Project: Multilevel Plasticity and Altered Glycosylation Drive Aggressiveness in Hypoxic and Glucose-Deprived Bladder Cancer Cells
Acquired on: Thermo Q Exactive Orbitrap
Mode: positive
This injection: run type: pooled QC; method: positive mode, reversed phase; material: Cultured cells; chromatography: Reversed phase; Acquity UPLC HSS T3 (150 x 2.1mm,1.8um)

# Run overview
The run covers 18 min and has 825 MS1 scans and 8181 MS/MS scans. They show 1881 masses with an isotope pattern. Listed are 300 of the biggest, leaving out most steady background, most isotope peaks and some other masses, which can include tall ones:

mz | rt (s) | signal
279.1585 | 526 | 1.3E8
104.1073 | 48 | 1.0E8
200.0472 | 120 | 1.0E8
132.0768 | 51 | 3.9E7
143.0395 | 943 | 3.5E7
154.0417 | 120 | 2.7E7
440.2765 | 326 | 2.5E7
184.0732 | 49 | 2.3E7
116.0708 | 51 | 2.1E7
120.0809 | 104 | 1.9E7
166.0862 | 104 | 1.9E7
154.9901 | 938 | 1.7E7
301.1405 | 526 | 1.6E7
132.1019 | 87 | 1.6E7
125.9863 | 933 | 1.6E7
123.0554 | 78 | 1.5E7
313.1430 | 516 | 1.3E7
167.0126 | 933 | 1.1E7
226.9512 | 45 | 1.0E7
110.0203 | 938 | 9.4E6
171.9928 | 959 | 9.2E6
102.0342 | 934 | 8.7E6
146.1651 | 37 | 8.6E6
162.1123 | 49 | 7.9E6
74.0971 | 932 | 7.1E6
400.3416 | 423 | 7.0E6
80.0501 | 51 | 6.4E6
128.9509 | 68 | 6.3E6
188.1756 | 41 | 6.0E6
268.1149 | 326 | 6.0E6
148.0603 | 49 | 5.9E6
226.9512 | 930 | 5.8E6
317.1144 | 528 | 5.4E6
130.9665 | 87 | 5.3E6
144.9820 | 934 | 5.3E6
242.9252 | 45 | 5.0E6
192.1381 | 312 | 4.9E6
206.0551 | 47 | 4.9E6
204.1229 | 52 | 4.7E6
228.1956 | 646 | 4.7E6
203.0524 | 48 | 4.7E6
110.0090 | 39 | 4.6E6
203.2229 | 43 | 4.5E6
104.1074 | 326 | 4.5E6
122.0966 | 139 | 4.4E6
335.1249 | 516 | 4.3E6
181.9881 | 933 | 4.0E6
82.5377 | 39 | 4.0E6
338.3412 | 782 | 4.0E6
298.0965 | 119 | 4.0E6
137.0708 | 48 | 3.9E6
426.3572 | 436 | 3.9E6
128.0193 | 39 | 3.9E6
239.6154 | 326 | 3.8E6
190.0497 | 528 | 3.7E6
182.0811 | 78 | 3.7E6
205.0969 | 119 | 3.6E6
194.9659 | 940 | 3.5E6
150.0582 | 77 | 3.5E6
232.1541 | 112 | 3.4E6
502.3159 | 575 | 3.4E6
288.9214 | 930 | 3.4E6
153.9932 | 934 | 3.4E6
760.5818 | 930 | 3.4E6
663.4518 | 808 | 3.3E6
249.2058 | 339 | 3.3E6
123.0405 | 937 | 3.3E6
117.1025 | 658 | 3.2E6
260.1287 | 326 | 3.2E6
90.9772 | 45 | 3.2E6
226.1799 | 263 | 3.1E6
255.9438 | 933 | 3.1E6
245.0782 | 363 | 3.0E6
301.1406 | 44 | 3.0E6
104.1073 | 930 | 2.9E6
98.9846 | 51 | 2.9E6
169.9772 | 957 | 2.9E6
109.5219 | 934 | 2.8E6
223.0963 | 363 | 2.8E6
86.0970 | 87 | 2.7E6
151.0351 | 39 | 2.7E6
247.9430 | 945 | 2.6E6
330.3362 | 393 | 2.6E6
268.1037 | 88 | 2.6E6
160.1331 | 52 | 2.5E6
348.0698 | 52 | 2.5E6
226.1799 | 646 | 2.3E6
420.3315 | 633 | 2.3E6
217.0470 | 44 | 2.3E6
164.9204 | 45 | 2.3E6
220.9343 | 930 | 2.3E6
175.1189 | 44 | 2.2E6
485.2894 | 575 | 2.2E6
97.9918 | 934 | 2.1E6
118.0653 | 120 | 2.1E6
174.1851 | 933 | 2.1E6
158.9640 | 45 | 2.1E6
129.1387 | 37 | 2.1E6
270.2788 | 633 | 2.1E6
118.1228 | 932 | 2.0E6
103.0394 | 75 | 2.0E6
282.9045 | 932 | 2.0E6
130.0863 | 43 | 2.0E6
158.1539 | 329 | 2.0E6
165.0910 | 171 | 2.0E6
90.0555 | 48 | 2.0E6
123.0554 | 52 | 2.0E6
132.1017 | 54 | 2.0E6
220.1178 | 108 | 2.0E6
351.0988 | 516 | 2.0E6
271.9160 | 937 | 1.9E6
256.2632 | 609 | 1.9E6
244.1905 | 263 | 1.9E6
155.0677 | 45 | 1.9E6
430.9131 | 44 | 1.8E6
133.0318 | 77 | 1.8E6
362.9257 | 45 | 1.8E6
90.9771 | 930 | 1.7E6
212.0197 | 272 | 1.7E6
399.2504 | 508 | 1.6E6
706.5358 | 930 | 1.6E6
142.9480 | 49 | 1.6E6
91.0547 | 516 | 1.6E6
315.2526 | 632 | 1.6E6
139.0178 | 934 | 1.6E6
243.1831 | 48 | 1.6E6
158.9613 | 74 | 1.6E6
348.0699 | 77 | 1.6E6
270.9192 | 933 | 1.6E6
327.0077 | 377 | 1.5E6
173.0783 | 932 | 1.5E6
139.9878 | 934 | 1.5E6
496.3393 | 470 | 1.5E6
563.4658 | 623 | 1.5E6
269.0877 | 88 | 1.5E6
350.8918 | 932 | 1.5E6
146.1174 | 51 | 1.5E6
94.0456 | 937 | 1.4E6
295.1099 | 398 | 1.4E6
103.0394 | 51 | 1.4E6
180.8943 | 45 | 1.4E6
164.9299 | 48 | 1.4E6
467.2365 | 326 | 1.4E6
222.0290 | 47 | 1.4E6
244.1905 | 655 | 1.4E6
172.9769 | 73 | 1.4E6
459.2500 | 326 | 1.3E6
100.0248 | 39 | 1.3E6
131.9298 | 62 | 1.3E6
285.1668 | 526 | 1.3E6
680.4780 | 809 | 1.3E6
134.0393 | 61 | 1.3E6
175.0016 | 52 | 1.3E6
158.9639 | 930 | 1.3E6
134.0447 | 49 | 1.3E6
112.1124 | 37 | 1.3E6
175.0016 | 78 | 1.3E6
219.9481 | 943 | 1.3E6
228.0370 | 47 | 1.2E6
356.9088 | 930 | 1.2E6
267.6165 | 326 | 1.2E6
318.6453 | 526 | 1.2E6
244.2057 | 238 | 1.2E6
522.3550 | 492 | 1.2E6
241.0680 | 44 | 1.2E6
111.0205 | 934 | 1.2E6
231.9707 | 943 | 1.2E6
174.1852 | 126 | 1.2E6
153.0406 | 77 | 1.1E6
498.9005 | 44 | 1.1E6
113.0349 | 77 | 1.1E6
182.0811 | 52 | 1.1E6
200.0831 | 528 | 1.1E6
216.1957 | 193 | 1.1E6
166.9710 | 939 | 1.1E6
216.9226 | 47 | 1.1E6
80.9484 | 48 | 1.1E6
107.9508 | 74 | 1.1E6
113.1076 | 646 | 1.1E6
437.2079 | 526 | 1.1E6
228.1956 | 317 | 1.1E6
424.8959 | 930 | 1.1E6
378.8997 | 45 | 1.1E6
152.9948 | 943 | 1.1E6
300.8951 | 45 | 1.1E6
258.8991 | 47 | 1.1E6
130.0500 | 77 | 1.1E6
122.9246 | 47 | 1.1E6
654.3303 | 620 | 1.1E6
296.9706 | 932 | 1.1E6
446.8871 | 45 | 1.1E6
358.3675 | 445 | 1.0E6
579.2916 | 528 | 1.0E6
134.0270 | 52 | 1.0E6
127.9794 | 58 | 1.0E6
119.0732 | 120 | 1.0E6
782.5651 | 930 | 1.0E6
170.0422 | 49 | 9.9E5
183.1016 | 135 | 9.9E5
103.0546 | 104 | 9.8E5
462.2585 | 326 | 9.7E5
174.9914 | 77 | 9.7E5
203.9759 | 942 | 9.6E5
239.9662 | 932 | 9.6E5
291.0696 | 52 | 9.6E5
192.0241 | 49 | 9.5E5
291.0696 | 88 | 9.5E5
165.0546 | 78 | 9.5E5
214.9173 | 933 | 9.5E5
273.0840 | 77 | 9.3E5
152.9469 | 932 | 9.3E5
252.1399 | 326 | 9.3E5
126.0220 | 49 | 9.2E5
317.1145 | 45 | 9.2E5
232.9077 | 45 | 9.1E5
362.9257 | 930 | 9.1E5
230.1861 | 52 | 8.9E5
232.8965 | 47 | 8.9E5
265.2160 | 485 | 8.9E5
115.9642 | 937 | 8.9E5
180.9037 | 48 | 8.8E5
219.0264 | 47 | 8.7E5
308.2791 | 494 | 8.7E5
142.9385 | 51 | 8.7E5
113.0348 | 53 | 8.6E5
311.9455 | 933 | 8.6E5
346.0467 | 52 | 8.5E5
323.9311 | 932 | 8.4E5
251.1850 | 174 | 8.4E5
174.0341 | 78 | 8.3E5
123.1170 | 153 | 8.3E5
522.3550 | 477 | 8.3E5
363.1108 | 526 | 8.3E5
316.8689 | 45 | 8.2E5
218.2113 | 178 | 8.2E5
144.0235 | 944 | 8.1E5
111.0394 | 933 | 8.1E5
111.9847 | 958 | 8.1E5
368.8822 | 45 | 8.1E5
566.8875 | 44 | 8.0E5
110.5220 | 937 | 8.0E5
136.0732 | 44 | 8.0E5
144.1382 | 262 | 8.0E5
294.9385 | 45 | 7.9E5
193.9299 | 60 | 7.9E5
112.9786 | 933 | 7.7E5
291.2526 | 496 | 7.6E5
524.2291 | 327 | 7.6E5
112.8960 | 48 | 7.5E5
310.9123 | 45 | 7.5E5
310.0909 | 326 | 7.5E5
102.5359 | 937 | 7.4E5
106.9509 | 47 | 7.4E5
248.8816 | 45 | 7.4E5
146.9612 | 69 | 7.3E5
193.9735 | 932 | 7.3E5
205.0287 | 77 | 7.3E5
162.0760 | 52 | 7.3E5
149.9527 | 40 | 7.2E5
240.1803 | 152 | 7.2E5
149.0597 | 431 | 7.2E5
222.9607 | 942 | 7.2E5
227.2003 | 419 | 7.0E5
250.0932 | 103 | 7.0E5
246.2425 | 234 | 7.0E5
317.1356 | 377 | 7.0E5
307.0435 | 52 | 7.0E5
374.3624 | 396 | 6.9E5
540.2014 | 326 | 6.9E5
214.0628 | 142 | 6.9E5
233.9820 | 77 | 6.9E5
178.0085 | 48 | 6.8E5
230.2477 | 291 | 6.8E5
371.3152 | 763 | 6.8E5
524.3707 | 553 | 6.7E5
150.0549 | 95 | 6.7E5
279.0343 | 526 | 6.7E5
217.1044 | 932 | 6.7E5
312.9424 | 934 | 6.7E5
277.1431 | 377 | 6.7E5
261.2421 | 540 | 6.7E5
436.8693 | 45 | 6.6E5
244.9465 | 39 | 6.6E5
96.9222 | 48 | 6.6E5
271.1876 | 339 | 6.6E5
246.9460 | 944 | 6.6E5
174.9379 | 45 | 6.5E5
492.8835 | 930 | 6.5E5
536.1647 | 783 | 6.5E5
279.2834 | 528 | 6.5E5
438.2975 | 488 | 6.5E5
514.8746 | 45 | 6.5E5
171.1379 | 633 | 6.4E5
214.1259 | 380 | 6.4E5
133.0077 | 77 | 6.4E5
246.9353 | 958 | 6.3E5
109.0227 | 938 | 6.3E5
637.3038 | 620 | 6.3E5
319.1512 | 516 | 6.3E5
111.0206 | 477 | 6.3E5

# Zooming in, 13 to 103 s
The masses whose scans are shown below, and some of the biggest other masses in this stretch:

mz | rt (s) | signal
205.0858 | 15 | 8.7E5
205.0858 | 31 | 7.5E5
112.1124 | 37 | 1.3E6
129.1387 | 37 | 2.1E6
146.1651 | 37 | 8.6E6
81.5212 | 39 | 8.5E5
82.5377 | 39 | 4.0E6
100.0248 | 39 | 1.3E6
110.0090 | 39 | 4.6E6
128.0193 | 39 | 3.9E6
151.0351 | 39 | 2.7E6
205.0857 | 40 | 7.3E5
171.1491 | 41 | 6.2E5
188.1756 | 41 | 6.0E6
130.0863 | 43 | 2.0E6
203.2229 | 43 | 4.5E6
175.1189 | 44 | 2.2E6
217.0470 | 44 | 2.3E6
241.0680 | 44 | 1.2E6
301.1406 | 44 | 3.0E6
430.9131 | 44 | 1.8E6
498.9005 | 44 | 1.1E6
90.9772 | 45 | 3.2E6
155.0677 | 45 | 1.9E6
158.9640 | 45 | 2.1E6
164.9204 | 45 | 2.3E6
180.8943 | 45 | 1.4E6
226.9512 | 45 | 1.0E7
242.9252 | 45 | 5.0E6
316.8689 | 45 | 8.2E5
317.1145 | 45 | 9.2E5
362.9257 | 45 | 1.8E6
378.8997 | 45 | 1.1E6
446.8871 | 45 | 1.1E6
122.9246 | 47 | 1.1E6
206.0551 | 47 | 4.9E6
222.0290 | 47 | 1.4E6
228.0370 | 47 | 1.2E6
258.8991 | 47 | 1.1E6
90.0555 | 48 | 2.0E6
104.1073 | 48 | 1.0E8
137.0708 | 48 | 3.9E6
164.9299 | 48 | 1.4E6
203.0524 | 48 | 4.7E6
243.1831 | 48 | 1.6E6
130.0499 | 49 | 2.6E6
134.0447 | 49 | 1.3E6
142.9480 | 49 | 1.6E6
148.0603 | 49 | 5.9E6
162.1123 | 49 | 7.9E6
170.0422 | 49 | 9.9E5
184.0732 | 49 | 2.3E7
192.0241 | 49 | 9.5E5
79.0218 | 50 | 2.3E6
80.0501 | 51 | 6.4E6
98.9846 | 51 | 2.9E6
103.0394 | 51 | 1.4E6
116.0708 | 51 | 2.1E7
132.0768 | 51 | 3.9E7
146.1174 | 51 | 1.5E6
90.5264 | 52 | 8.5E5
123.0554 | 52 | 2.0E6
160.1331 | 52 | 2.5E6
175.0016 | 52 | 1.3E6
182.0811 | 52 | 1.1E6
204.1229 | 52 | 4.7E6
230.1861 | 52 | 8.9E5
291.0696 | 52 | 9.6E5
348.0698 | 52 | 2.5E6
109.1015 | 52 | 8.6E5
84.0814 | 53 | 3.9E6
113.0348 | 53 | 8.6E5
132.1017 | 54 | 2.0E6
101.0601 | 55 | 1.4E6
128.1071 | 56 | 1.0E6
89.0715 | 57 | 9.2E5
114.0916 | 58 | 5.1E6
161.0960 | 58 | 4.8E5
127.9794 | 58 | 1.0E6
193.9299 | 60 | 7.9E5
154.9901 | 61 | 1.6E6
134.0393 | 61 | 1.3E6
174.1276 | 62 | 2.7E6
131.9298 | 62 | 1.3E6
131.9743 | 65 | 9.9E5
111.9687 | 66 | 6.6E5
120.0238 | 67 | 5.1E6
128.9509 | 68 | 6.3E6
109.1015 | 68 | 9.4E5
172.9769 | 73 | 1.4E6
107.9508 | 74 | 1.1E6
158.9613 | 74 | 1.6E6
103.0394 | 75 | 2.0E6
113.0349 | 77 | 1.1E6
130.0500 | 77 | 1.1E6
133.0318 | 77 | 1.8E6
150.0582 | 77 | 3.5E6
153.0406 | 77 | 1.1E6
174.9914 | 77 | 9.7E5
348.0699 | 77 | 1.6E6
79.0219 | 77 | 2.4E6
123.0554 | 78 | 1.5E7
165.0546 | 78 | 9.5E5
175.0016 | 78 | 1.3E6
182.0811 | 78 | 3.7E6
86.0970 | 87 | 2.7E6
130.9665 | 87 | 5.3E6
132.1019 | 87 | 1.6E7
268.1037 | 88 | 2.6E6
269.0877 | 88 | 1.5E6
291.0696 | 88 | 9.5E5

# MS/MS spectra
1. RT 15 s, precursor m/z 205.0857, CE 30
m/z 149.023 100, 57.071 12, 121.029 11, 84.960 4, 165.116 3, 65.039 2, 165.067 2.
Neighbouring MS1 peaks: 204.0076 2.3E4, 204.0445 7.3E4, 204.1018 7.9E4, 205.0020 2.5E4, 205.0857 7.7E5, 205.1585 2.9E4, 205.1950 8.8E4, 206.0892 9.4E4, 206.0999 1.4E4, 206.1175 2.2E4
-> Ion formula C12H13O3+; adduct and structure open. Class: Benzene and substituted derivatives.
Fragment ions: 149.023: C8H5O3+ (C4H8 lost); 121.029: C7H5O2+ (C5H8O lost); 57.071: C4H9+ (C8H4O3 lost)

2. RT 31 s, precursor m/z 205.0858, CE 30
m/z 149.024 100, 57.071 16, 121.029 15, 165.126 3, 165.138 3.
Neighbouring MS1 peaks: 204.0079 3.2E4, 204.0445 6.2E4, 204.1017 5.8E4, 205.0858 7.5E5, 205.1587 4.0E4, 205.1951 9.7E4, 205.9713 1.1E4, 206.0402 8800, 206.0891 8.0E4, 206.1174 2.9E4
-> Ion formula C12H13O3+; adduct and structure open. Class: Benzene and substituted derivatives.
Fragment ions: 149.024: C8H5O3+ (C4H8 lost); 121.029: C7H5O2+ (C5H8O lost); 57.071: C4H9+ (C8H4O3 lost)

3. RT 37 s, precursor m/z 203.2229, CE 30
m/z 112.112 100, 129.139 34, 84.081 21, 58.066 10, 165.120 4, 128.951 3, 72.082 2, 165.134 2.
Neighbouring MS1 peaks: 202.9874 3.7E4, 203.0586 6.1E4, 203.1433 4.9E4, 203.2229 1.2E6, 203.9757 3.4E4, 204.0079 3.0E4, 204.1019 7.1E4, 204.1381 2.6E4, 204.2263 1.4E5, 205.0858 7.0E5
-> Neutral formula C10H26N4 ([M+H]+); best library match Spermine, SMILES C(CCN)NCCCCNCCCN. Class: Organic nitrogen compounds > Organonitrogen compounds.
Fragment ions: 129.139: C7H17N2+ (*CCCCNCCCN); 84.081: C5H10N+; 72.082: C4H10N+ (C6H17N3 lost); 58.066: C3H8N+ (C7H19N3 lost)

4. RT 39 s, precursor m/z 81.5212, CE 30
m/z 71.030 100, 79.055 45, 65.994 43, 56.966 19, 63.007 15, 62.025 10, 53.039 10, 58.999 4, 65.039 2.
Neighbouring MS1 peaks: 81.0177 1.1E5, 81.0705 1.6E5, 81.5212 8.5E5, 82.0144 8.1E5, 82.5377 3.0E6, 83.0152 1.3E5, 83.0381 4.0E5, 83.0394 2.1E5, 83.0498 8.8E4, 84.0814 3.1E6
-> No confident match or formula. The spectrum may be mixed.

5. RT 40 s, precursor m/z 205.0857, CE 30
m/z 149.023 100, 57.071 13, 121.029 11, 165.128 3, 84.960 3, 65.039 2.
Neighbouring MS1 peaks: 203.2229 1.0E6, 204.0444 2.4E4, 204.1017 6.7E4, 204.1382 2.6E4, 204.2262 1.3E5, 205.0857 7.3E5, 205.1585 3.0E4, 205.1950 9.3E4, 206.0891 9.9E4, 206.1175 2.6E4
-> Ion formula C12H13O3+; adduct and structure open. Class: Benzene and substituted derivatives.
Fragment ions: 149.023: C8H5O3+ (C4H8 lost); 121.029: C7H5O2+ (C5H8O lost); 57.071: C4H9+ (C8H4O3 lost)

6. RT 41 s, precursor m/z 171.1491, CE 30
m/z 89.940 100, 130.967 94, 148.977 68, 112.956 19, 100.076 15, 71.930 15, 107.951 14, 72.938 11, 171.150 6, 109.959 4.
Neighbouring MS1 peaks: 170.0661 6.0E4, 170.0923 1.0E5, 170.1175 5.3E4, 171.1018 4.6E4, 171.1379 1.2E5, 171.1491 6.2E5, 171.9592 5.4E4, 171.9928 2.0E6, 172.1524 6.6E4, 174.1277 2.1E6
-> Best ion formula, uncertain: C9H19N2O+. Much of the strong signal is not assigned to this ion.

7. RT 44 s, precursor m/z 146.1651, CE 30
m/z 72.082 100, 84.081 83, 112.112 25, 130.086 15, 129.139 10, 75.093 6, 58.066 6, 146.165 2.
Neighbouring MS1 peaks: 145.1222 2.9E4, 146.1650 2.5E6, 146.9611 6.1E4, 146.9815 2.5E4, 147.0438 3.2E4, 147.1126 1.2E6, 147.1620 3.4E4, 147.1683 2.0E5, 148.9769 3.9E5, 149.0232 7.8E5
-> [M+H]+, C7H19N3, N(CCCN)CCCCN, spermidine [level 2]. Belongs to Organic nitrogen compounds > Organonitrogen compounds.
Fragment ions: 146.165: precursor; 129.139: C7H17N2+ (NH3 lost); 75.093: C3H11N2+ (C4H9N lost); 72.082: C4H10N+ (*CCCCN); 58.066: C3H8N+ (C4H12N2 lost)

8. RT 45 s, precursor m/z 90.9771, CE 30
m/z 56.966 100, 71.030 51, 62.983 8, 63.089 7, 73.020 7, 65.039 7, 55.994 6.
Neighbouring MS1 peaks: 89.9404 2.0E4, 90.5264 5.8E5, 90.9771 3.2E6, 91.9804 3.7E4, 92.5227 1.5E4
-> Reads as salt cluster ion.

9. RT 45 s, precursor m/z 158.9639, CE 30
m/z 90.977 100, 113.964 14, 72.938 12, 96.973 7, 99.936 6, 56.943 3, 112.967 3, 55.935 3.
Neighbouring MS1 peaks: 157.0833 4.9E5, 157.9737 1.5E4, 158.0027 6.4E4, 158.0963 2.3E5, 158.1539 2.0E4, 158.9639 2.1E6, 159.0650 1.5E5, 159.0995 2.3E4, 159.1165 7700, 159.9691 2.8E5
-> Reads as salt cluster ion.

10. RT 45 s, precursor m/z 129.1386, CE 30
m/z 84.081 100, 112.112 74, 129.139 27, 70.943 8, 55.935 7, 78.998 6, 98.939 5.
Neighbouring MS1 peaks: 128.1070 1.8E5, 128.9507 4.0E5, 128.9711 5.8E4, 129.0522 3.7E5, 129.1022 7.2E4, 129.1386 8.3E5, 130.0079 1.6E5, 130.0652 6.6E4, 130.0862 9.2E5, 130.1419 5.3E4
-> Comes out with scan 7, and together they fit one molecule, C7H19N3, as [M+H]+ there and [M+H-NH3]+ here. So this ion is probably C7H17N2+.
Fragment ions: 129.139: precursor; 112.112: C7H14N+ (NH3 lost); 84.081: C5H10N+ (C2H7N lost)

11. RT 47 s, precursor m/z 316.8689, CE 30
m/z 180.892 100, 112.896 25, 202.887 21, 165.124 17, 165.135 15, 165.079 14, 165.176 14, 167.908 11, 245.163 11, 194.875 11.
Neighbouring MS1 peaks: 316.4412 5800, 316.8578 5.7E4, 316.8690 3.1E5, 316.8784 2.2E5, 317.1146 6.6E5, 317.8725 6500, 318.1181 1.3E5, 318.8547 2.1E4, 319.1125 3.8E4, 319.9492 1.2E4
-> Reads as inorganic or metal-containing ion. The spectrum may be mixed.

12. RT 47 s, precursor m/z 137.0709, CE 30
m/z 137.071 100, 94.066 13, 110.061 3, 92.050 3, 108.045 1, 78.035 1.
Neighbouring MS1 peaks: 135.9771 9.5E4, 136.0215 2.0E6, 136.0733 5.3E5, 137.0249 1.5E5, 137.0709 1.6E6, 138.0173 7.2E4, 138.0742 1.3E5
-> Ion formula C7H9N2O+; adduct and structure open. Class: Pyridines and derivatives.
Fragment ions: 137.071: precursor; 110.061: C6H8NO+ (HCN lost); 108.045: C6H6NO+ (CH3N lost); 94.066: C6H8N+ (HNCO lost); 92.050: C6H6N+ (CH3NO lost)

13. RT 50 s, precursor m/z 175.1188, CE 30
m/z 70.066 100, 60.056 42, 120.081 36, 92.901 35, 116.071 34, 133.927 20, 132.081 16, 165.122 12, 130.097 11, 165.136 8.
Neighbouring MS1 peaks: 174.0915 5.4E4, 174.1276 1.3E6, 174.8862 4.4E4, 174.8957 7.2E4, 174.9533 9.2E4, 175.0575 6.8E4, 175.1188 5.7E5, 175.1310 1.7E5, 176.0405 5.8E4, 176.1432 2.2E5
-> Likely Arginine, NC(N)=NCCCC(N)C(=O)O (C6H14N4O2, [M+H]+). Class: Carboxylic acids and derivatives.
Structure candidates for C6H14N4O2 [M+H]+, most likely first: Arginine, NC(N)=NCCCC(N)C(=O)O (0.83); something else (0.17)
Fragment ions: 130.097: C5H12N3O+ (CH3NO lost); 116.071: C5H10NO2+ (*CCCC(N)C(=O)O); 70.066: C4H8N+ (C2H7N3O2 lost)

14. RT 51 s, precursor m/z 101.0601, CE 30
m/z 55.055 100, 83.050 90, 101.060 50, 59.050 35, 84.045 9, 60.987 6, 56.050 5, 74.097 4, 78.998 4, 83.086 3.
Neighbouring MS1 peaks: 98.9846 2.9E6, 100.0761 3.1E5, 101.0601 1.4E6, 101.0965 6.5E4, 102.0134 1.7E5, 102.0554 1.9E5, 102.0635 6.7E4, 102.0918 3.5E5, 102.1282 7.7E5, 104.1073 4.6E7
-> Likely formula C5H8O2 ([M+H]+, ion C5H9O2+).
Structure candidates for C5H8O2 [M+H]+, most likely first: Acetylacetone, CC(=O)CC(C)=O (0.35); 4-Oxopentanal, CC(=O)CCC=O (0.10); Glutaraldehyde, O=CCCCC=O (0.09); something else (0.46)
Fragment ions: 101.060: precursor; 83.050: C5H7O+ (H2O lost); 59.050: C3H7O+ (C2H2O lost); 55.055: C4H7+ (CH2O2 lost)

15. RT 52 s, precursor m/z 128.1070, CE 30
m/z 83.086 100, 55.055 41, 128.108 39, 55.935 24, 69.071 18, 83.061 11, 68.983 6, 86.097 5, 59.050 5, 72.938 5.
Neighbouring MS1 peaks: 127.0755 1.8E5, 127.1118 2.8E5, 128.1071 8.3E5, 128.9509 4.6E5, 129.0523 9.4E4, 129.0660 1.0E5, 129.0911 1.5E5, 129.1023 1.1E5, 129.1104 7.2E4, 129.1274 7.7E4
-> Ion formula C7H14NO+; adduct and structure open.
Fragment ions: 128.108: precursor; 86.097: C5H12N+ (C2H2O lost); 83.086: C6H11+ (CH3NO lost); 69.071: C5H9+ (C2H5NO lost); 59.050: C3H7O+ (C4H7N lost); 55.055: C4H7+ (C3H7NO lost)

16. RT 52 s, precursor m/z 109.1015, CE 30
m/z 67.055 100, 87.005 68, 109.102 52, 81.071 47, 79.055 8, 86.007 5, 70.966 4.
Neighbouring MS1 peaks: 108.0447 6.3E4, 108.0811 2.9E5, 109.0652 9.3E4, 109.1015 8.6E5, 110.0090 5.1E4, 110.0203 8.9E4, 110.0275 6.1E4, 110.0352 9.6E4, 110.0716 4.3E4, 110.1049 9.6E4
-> Ion formula C8H13+; adduct and structure open.
Fragment ions: 109.102: precursor; 81.071: C6H9+ (C2H4 lost); 79.055: C6H7+ (C2H6 lost); 67.055: C5H7+ (C3H6 lost)

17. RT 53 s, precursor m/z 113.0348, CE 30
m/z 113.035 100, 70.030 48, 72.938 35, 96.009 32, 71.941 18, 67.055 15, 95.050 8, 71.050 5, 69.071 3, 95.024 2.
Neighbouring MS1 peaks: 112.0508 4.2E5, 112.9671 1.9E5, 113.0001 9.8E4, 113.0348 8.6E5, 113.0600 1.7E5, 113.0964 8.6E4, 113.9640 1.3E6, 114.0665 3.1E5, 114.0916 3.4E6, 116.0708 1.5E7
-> Likely formula C4H4N2O2 ([M+H]+, ion C4H5N2O2+).

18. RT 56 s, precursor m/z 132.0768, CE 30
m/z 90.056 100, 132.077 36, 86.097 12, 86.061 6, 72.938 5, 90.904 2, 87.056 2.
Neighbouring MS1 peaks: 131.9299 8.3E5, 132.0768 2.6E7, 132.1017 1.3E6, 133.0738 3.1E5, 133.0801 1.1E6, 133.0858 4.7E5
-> Likely Creatine, CN(CC(=O)O)C(=N)N (C4H9N3O2, [M+H]+). Class: Carboxylic acids and derivatives.
Structure candidates for C4H9N3O2 [M+H]+, most likely first: Creatine, CN(CC(=O)O)C(=N)N (0.88); something else (0.12)
Fragment ions: 132.077: precursor; 90.056: C3H8NO2+ (CH2N2 lost)

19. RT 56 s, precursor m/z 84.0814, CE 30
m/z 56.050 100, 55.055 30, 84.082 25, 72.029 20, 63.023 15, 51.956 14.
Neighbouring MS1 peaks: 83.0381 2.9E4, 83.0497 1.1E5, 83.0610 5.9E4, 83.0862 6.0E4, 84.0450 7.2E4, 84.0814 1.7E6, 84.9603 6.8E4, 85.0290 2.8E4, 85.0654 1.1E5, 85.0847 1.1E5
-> Ion formula C5H10N+; adduct and structure open.
Structure candidates for C5H9N [M+H]+, most likely first: Pentanenitrile, CCCCC#N (0.25); 2-methyl-1-azabicyclo[1.1.1]pentane, CC1C2CN1C2 (0.08); 1,2,3,6-Tetrahydropyridine, C1=CCNCC1 (0.05); 2-Methylbutyronitrile, CCC(C)C#N (0.04); 1-methyl-1-azaspiro[2.2]pentane, CN1CC12CC2 (0.03); something else (0.55)
Fragment ions: 84.082: precursor; 56.050: C3H6N+ (C2H4 lost); 55.055: C4H7+ (CH3N lost)

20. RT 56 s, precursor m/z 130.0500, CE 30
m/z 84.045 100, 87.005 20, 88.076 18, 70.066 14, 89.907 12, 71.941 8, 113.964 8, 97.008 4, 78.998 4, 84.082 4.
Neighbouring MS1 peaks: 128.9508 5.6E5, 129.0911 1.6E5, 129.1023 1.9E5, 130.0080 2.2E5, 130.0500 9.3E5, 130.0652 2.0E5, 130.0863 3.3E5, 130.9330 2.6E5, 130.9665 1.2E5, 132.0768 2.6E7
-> Ion formula C5H8NO3+; adduct and structure open.
Structure candidates for C5H7NO3 [M+H]+, most likely first: Pyroglutamic acid, O=C1CCC(C(=O)O)N1 (0.10); 5-hydroxy-2,3-dihydro-1H-pyrrole-2-carboxylic acid, O=C(O)C1CC=C(O)N1 (0.06); something else (0.84)
Fragment ions: 84.045: C4H6NO+ (CH2O2 lost)

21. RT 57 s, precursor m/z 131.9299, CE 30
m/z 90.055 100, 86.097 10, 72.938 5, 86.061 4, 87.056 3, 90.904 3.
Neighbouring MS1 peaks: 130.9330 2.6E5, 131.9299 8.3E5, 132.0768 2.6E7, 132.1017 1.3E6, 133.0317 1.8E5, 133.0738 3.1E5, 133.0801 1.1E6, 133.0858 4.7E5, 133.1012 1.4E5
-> No annotation. The spectrum may be mixed.

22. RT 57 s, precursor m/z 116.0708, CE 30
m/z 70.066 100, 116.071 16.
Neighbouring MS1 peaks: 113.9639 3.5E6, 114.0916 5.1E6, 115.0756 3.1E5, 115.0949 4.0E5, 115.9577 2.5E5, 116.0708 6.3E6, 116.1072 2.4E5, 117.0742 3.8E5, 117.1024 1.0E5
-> Ion formula C5H10NO2+; adduct and structure open. Class: Carboxylic acids and derivatives.
Structure candidates for C5H9NO2 [M+H]+, most likely first: Proline, O=C(O)C1CCCN1 (0.34); something else (0.66)
Fragment ions: 116.071: precursor; 70.066: C4H8N+ (CH2O2 lost)

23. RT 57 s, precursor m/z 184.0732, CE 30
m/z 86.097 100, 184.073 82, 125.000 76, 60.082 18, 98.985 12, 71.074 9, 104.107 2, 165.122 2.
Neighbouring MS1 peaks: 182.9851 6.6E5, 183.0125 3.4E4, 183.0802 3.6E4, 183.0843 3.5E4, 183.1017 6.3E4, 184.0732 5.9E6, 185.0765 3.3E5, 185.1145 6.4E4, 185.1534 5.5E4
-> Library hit: Phosphocholine; C5H15NO4P; [M]+; C[N+](C)(C)CCOP(=O)(O)O. Class: Organic nitrogen compounds / Organonitrogen compounds.
Fragment ions: 184.073: precursor; 125.000: C2H6O4P+ (C3H9N lost); 104.107: C5H14NO+ choline; 98.985: H4O4P+ (C5H11N lost); 86.097: C5H12N+ (H3PO4 lost); 60.082: C3H10N+ protonated trimethylamine

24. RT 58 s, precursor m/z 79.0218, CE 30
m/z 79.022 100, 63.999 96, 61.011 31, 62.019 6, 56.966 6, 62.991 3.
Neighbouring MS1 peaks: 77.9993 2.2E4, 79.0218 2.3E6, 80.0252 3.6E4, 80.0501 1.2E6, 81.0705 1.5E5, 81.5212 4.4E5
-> Best ion formula, uncertain: C2H7OS+.
Structure candidates for C2H6OS [M+H]+, most likely first: Dimethyl sulfoxide, C[S+](C)[O-] (0.41); 2-Mercaptoethanol, OCCS (0.04); something else (0.55)
Fragment ions: 79.022: precursor; 61.011: C2H5S+ (H2O lost)

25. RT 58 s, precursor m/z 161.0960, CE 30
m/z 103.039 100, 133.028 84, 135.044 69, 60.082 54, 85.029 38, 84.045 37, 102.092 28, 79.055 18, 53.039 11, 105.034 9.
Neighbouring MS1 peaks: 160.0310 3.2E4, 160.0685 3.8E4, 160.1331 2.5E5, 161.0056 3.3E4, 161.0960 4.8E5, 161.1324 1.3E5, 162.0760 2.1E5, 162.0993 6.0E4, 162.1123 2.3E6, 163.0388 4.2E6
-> Small ions: 79.055 C6H7+, 53.039 C4H5+.

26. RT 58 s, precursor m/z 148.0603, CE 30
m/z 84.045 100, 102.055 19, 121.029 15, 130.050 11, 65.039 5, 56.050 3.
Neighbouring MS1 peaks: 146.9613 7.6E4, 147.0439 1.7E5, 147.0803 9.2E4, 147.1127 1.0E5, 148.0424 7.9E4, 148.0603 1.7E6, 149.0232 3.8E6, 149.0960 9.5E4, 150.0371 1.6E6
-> Putatively glutamic acid (C5H9NO4, [M+H]+): NC(CCC(=O)O)C(=O)O No standard was run, so an isomer is possible. Class: Carboxylic acids and derivatives.
Fragment ions: 130.050: C5H8NO3+ (H2O lost); 102.055: C4H8NO2+ (CH2O2 lost); 84.045: C4H6NO+ (CH2O2 + H2O lost); 56.050: C3H6N+ (C2H4O4 lost)

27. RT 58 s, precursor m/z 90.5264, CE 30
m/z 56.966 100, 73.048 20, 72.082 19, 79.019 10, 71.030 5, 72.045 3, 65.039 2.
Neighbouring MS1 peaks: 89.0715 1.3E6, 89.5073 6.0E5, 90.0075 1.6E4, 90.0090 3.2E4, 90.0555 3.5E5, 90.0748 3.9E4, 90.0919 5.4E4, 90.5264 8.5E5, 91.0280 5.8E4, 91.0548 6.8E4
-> Unassigned.

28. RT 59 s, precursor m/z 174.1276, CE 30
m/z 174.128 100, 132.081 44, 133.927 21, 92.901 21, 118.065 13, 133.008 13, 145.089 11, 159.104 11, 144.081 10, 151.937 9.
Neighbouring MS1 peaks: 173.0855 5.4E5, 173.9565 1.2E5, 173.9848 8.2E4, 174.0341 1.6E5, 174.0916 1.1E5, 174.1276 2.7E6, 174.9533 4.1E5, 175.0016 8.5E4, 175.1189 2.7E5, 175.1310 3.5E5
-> Likely 2,2,4-Trimethyl-1,2-dihydroquinoline, CC1=CC(C)(C)Nc2ccccc21 (C12H15N, [M+H]+).
Structure candidates for C12H15N [M+H]+, most likely first: 2,2,4-Trimethyl-1,2-dihydroquinoline, CC1=CC(C)(C)Nc2ccccc21 (0.78); something else (0.22)
Fragment ions: 174.128: precursor; 159.104: C11H13N+•; 145.089: C10H11N+•; 144.081: C10H10N+ (C2H6 lost); 132.081: C9H10N+ (C3H6 lost); 118.065: C8H8N+ (C4H8 lost)

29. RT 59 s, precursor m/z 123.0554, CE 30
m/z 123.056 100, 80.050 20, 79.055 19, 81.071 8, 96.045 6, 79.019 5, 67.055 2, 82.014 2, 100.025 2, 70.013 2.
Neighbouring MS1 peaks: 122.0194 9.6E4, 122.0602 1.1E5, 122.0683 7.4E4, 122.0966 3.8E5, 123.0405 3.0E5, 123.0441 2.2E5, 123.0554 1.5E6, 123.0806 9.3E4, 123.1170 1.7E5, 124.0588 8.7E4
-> C6H6N2O, seen as [M+H]+; assigned to Nicotinamide, NC(=O)c1cccnc1. Class: Pyridines and derivatives.
Structure candidates for C6H6N2O [M+H]+, most likely first: Nicotinamide, NC(=O)c1cccnc1 (0.94); something else (0.06)
Fragment ions: 123.056: precursor; 96.045: C5H6NO+ (HCN lost); 80.050: C5H6N+ (HNCO lost); 79.019: C5H3O+ (CH4N2 lost); 67.055: C5H7+ (CN2O lost)

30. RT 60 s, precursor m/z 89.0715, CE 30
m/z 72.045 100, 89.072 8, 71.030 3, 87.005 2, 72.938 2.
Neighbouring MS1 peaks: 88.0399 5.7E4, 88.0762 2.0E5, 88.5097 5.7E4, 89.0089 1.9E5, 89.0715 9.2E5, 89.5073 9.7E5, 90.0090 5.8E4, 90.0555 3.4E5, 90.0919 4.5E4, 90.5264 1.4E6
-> Likely formula C3H8N2O ([M+H]+, ion C3H9N2O+). The spectrum may be mixed.
Structure candidates for C3H8N2O [M+H]+, most likely first: 1,1-Dimethylurea, CN(C)C(N)=O (0.07); beta-alaninamide, NCCC(N)=O (0.07); something else (0.86)
Fragment ions: 89.072: precursor; 72.045: C3H6NO+ (NH3 lost)

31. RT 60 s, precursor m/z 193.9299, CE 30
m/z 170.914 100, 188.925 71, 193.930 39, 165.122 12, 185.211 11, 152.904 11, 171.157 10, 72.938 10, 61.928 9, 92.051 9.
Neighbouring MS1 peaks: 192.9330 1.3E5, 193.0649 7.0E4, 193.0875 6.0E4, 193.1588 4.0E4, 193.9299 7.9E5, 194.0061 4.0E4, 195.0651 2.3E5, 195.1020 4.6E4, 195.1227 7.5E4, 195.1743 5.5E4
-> Reads as inorganic or metal-containing ion.

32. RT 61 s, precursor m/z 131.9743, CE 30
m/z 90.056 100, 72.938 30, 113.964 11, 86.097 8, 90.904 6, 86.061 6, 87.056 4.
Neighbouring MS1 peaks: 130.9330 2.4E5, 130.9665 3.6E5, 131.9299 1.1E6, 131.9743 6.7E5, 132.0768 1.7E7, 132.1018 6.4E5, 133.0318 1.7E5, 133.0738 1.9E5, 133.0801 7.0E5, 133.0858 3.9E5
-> Likely iron adduct ion: FeC2H6NO2+. The spectrum may be mixed.

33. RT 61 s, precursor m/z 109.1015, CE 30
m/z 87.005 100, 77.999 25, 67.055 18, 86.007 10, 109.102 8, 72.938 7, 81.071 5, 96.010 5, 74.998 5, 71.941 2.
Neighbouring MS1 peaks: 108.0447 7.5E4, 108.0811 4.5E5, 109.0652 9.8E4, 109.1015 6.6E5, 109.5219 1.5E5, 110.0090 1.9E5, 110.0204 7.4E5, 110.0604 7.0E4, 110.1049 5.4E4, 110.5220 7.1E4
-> Ion formula C8H13+; adduct and structure open. This scan alone may not settle the call. Much of the strong signal is not assigned to this ion.

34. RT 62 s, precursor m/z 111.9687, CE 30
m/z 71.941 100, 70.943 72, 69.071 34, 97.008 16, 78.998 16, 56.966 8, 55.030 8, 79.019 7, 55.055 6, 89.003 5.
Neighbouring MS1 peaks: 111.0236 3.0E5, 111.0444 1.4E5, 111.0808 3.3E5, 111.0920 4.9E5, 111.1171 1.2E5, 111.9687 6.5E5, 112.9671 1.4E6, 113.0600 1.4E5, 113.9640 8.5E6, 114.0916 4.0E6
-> No confident match or formula.

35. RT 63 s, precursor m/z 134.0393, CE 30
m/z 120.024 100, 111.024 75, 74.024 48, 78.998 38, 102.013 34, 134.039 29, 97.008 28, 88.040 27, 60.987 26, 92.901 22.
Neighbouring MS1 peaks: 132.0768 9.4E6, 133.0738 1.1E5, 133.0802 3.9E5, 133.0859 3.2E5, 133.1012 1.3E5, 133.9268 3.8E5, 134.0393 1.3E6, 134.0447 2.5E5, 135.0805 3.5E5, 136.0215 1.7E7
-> Neutral losses: CH4O to 102.013.

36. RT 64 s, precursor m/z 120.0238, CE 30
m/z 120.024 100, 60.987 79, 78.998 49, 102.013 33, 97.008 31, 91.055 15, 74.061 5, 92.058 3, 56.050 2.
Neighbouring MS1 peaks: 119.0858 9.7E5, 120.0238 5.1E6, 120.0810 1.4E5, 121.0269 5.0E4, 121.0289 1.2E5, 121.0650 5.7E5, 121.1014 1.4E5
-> Neutral losses: H2O to 102.013.

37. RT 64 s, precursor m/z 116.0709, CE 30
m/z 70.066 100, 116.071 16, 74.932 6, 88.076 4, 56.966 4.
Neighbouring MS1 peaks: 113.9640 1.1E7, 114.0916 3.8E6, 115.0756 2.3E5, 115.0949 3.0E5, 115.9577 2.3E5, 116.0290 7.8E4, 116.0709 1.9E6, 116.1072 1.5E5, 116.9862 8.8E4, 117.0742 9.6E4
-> Ion formula C5H10NO2+; adduct and structure open. Class: Carboxylic acids and derivatives.
Structure candidates for C5H9NO2 [M+H]+, most likely first: Proline, O=C(O)C1CCCN1 (0.34); Allylglycine, C=CCC(N)C(=O)O (0.04); something else (0.62)
Fragment ions: 116.071: precursor; 88.076: C4H10NO+ (CO lost); 70.066: C4H8N+ (CH2O2 lost)

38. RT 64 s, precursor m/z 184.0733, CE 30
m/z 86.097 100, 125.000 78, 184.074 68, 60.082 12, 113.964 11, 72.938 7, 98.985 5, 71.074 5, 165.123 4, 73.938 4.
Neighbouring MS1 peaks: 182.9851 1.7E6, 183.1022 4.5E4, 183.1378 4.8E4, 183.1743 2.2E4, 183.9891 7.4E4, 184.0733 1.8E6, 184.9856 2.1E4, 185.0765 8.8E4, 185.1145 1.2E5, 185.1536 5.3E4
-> [M]+, C5H15NO4P, C[N+](C)(C)CCOP(=O)(O)O, Phosphocholine [level 2]. Belongs to Organic nitrogen compounds / Organonitrogen compounds.
Fragment ions: 184.074: precursor; 125.000: C2H6O4P+ (C3H9N lost); 98.985: H4O4P+ (C5H11N lost); 86.097: C5H12N+ (H3PO4 lost); 60.082: C3H10N+ protonated trimethylamine

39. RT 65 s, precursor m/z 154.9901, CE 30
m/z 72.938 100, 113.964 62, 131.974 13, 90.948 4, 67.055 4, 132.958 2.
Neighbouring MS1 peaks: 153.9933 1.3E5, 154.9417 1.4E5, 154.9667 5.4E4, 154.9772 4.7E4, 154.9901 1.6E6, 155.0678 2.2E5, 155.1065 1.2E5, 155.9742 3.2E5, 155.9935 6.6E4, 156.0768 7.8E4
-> Reads as inorganic or metal-containing ion.

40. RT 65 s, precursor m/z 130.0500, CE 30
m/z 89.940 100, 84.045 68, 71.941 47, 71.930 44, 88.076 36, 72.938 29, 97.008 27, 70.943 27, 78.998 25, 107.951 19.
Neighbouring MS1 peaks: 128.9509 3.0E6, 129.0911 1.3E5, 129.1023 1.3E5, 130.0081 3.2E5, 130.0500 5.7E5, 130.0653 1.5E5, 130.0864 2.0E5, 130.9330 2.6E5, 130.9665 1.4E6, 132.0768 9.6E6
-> Comes out with scan 26, whose fragments include this mass, so it may be a piece formed before the scan. Going by this scan only: Ion formula C5H8NO3+; adduct and structure open. This scan alone may not settle the call. Much of the strong signal is not assigned to this ion. The spectrum may be mixed.

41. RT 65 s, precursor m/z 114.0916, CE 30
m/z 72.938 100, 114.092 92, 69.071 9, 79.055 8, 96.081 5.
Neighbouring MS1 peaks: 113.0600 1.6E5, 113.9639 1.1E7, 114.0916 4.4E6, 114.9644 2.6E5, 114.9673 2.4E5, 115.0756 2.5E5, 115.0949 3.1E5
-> Best ion formula, uncertain: C6H12NO+. Much of the strong signal is not assigned to this ion. The spectrum may be mixed.

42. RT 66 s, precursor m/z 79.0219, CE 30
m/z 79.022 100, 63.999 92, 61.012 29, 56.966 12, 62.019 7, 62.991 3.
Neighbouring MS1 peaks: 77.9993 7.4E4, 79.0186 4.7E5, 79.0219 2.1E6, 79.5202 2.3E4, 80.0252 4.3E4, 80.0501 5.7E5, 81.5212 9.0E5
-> Best ion formula, uncertain: C2H7OS+.
Structure candidates for C2H6OS [M+H]+, most likely first: Dimethyl sulfoxide, C[S+](C)[O-] (0.41); 2-Mercaptoethanol, OCCS (0.04); something else (0.55)
Fragment ions: 79.022: precursor; 61.012: C2H5S+ (H2O lost)

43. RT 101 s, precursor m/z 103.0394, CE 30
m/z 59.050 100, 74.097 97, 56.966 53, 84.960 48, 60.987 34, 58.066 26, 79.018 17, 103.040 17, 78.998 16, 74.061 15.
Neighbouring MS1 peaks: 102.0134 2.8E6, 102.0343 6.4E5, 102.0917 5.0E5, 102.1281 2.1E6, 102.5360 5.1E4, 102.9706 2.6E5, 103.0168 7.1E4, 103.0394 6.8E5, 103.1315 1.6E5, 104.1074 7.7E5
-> Best ion formula, uncertain: C4H7O3+. The call may need more than this one scan.

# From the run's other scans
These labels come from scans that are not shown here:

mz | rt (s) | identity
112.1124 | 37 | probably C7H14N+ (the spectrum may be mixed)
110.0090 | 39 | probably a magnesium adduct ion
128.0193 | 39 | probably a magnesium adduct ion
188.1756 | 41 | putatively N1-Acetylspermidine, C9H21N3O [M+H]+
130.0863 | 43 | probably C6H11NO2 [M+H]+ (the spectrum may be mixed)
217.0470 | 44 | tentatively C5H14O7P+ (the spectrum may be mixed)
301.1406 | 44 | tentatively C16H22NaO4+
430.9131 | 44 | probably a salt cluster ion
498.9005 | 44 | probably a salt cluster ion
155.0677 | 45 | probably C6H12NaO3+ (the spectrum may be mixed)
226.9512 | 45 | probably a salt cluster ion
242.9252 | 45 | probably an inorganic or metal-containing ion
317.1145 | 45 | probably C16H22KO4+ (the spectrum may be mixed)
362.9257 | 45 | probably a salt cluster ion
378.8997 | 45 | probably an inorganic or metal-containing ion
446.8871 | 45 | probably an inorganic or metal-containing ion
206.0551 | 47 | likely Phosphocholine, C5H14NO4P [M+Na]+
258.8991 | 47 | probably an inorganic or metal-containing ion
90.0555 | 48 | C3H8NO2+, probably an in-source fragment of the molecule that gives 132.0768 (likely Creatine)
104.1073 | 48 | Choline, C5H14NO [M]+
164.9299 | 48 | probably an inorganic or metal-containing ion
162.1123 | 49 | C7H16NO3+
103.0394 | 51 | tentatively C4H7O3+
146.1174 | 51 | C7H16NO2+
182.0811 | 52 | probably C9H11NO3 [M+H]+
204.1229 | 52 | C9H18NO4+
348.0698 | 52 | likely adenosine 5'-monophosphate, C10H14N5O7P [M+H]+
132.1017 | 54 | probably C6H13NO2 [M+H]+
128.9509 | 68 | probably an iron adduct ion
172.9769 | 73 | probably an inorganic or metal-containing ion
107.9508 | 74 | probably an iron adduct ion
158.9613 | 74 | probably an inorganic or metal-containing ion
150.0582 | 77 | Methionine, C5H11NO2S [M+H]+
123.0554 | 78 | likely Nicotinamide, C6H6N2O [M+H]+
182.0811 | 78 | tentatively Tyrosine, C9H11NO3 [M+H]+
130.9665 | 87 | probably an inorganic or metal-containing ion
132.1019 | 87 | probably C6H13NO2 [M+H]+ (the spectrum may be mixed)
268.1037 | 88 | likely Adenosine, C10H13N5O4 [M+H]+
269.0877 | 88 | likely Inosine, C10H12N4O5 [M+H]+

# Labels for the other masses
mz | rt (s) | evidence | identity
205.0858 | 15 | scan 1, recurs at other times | C12H13O3+ (perhaps background, or a peak's tail)
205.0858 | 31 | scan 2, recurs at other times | C12H13O3+ (perhaps background, or a peak's tail)
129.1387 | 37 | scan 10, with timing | probably [M+H-NH3]+ of the molecule that gives 146.1651 (putatively spermidine)
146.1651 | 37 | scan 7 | putatively spermidine, C7H19N3 [M+H]+
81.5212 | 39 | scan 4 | unassigned
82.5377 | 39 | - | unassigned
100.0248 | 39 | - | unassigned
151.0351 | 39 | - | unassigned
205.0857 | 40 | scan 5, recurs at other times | C12H13O3+ (perhaps background, or a peak's tail)
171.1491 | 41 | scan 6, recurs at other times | tentatively C9H19N2O+ (the spectrum may be mixed) (perhaps background, or a peak's tail)
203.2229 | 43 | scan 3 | putatively Spermine, C10H26N4 [M+H]+
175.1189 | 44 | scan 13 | likely Arginine, C6H14N4O2 [M+H]+
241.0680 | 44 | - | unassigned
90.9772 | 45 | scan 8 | probably a salt cluster ion
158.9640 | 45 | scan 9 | probably a salt cluster ion
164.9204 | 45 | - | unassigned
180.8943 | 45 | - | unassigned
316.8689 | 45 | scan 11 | probably an inorganic or metal-containing ion
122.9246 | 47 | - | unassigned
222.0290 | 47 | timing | probably [M+K]+ of the molecule that gives 206.0551 (likely Phosphocholine)
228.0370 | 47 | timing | probably [M+2Na-H]+ of the molecule that gives 206.0551 (likely Phosphocholine)
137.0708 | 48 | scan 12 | C7H9N2O+
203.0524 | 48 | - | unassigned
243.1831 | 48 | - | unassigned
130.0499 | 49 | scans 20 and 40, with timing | C5H8NO3+, probably an in-source fragment of the molecule that gives 148.0603 (putatively glutamic acid)
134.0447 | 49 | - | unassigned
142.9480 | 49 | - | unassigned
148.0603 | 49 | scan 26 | putatively glutamic acid, C5H9NO4 [M+H]+
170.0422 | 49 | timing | probably [M+Na]+ of the molecule that gives 148.0603 (putatively glutamic acid)
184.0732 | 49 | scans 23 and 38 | putatively Phosphocholine, C5H15NO4P [M]+
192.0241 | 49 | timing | probably [M+2Na-H]+ of the molecule that gives 148.0603 (putatively glutamic acid)
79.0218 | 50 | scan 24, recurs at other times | tentatively C2H7OS+ (perhaps background, or a peak's tail)
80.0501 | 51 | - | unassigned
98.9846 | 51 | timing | probably an in-source fragment of the molecule that gives 184.0732 (putatively Phosphocholine)
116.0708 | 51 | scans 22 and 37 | C5H10NO2+
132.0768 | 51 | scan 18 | likely Creatine, C4H9N3O2 [M+H]+
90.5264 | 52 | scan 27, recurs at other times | unassigned (perhaps background, or a peak's tail)
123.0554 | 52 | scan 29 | Nicotinamide, C6H6N2O [M+H]+
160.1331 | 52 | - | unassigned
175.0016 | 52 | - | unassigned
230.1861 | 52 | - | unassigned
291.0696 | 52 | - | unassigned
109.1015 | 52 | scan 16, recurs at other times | C8H13+ (perhaps background, or a peak's tail)
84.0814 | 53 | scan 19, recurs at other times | C5H10N+ (perhaps background, or a peak's tail)
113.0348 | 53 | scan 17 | probably C4H4N2O2 [M+H]+
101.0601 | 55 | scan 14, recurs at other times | probably C5H8O2 [M+H]+ (perhaps background, or a peak's tail)
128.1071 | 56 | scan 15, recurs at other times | C7H14NO+ (perhaps background, or a peak's tail)
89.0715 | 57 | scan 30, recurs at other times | probably C3H8N2O [M+H]+ (the spectrum may be mixed) (perhaps background, or a peak's tail)
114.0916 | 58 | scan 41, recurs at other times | tentatively C6H12NO+ (the spectrum may be mixed) (perhaps background, or a peak's tail)
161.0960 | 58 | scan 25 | unassigned
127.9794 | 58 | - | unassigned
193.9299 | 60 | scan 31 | probably an inorganic or metal-containing ion
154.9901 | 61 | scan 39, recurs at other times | probably an inorganic or metal-containing ion (perhaps background, or a peak's tail)
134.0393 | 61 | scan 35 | unassigned
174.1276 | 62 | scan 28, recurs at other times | likely 2,2,4-Trimethyl-1,2-dihydroquinoline, C12H15N [M+H]+, usually a lab contaminant (perhaps background, or a peak's tail)
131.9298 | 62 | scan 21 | unassigned
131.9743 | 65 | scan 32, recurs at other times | probably an iron adduct ion (perhaps background, or a peak's tail)
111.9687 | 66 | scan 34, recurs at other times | unassigned (perhaps background, or a peak's tail)
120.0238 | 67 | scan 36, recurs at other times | unassigned (perhaps background, or a peak's tail)
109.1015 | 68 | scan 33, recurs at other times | probably C8H13+ (the spectrum may be mixed) (perhaps background, or a peak's tail)
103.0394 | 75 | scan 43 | tentatively C4H7O3+
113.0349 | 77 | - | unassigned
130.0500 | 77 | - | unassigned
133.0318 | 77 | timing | probably [M+H-NH3]+ of the molecule that gives 150.0582 (Methionine)
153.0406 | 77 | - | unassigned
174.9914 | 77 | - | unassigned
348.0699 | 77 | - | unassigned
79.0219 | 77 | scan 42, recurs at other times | tentatively C2H7OS+ (perhaps background, or a peak's tail)
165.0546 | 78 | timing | probably [M+H-NH3]+ of the molecule that gives 182.0811 (tentatively Tyrosine)
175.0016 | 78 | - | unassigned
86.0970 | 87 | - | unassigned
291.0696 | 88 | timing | probably [M+Na]+ of the molecule that gives 269.0877 (likely Inosine)

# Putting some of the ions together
- At 37 s, 2 masses probably come from one molecule, putatively spermidine (C7H19N3): 146.1651 [M+H]+ and 129.1387 [M+H-NH3]+.
- At 47 s, 3 masses probably come from one molecule, likely Phosphocholine (C5H14NO4P): 206.0551 [M+Na]+, 222.0290 [M+K]+ and 228.0370 [M+2Na-H]+.
- At 49 s, 2 masses probably come from one molecule, putatively Phosphocholine (C5H15NO4P): 184.0732 [M]+ and 98.9846 fragment.
- At 49 s, 4 masses probably come from one molecule, putatively glutamic acid (C5H9NO4): 148.0603 [M+H]+, 170.0422 [M+Na]+, 192.0241 [M+2Na-H]+ and 130.0499 fragment.
- At 51 s, 2 masses probably come from one molecule, likely Creatine (C4H9N3O2): 132.0768 [M+H]+ and 90.0555 fragment.
- At 77 s, 2 masses probably come from one molecule, Methionine (C5H11NO2S): 150.0582 [M+H]+ and 133.0318 [M+H-NH3]+.
- At 78 s, 2 masses probably come from one molecule, tentatively Tyrosine (C9H11NO3): 182.0811 [M+H]+ and 165.0546 [M+H-NH3]+.
- At 88 s, 2 masses probably come from one molecule, likely Inosine (C10H12N4O5): 269.0877 [M+H]+ and 291.0696 [M+Na]+.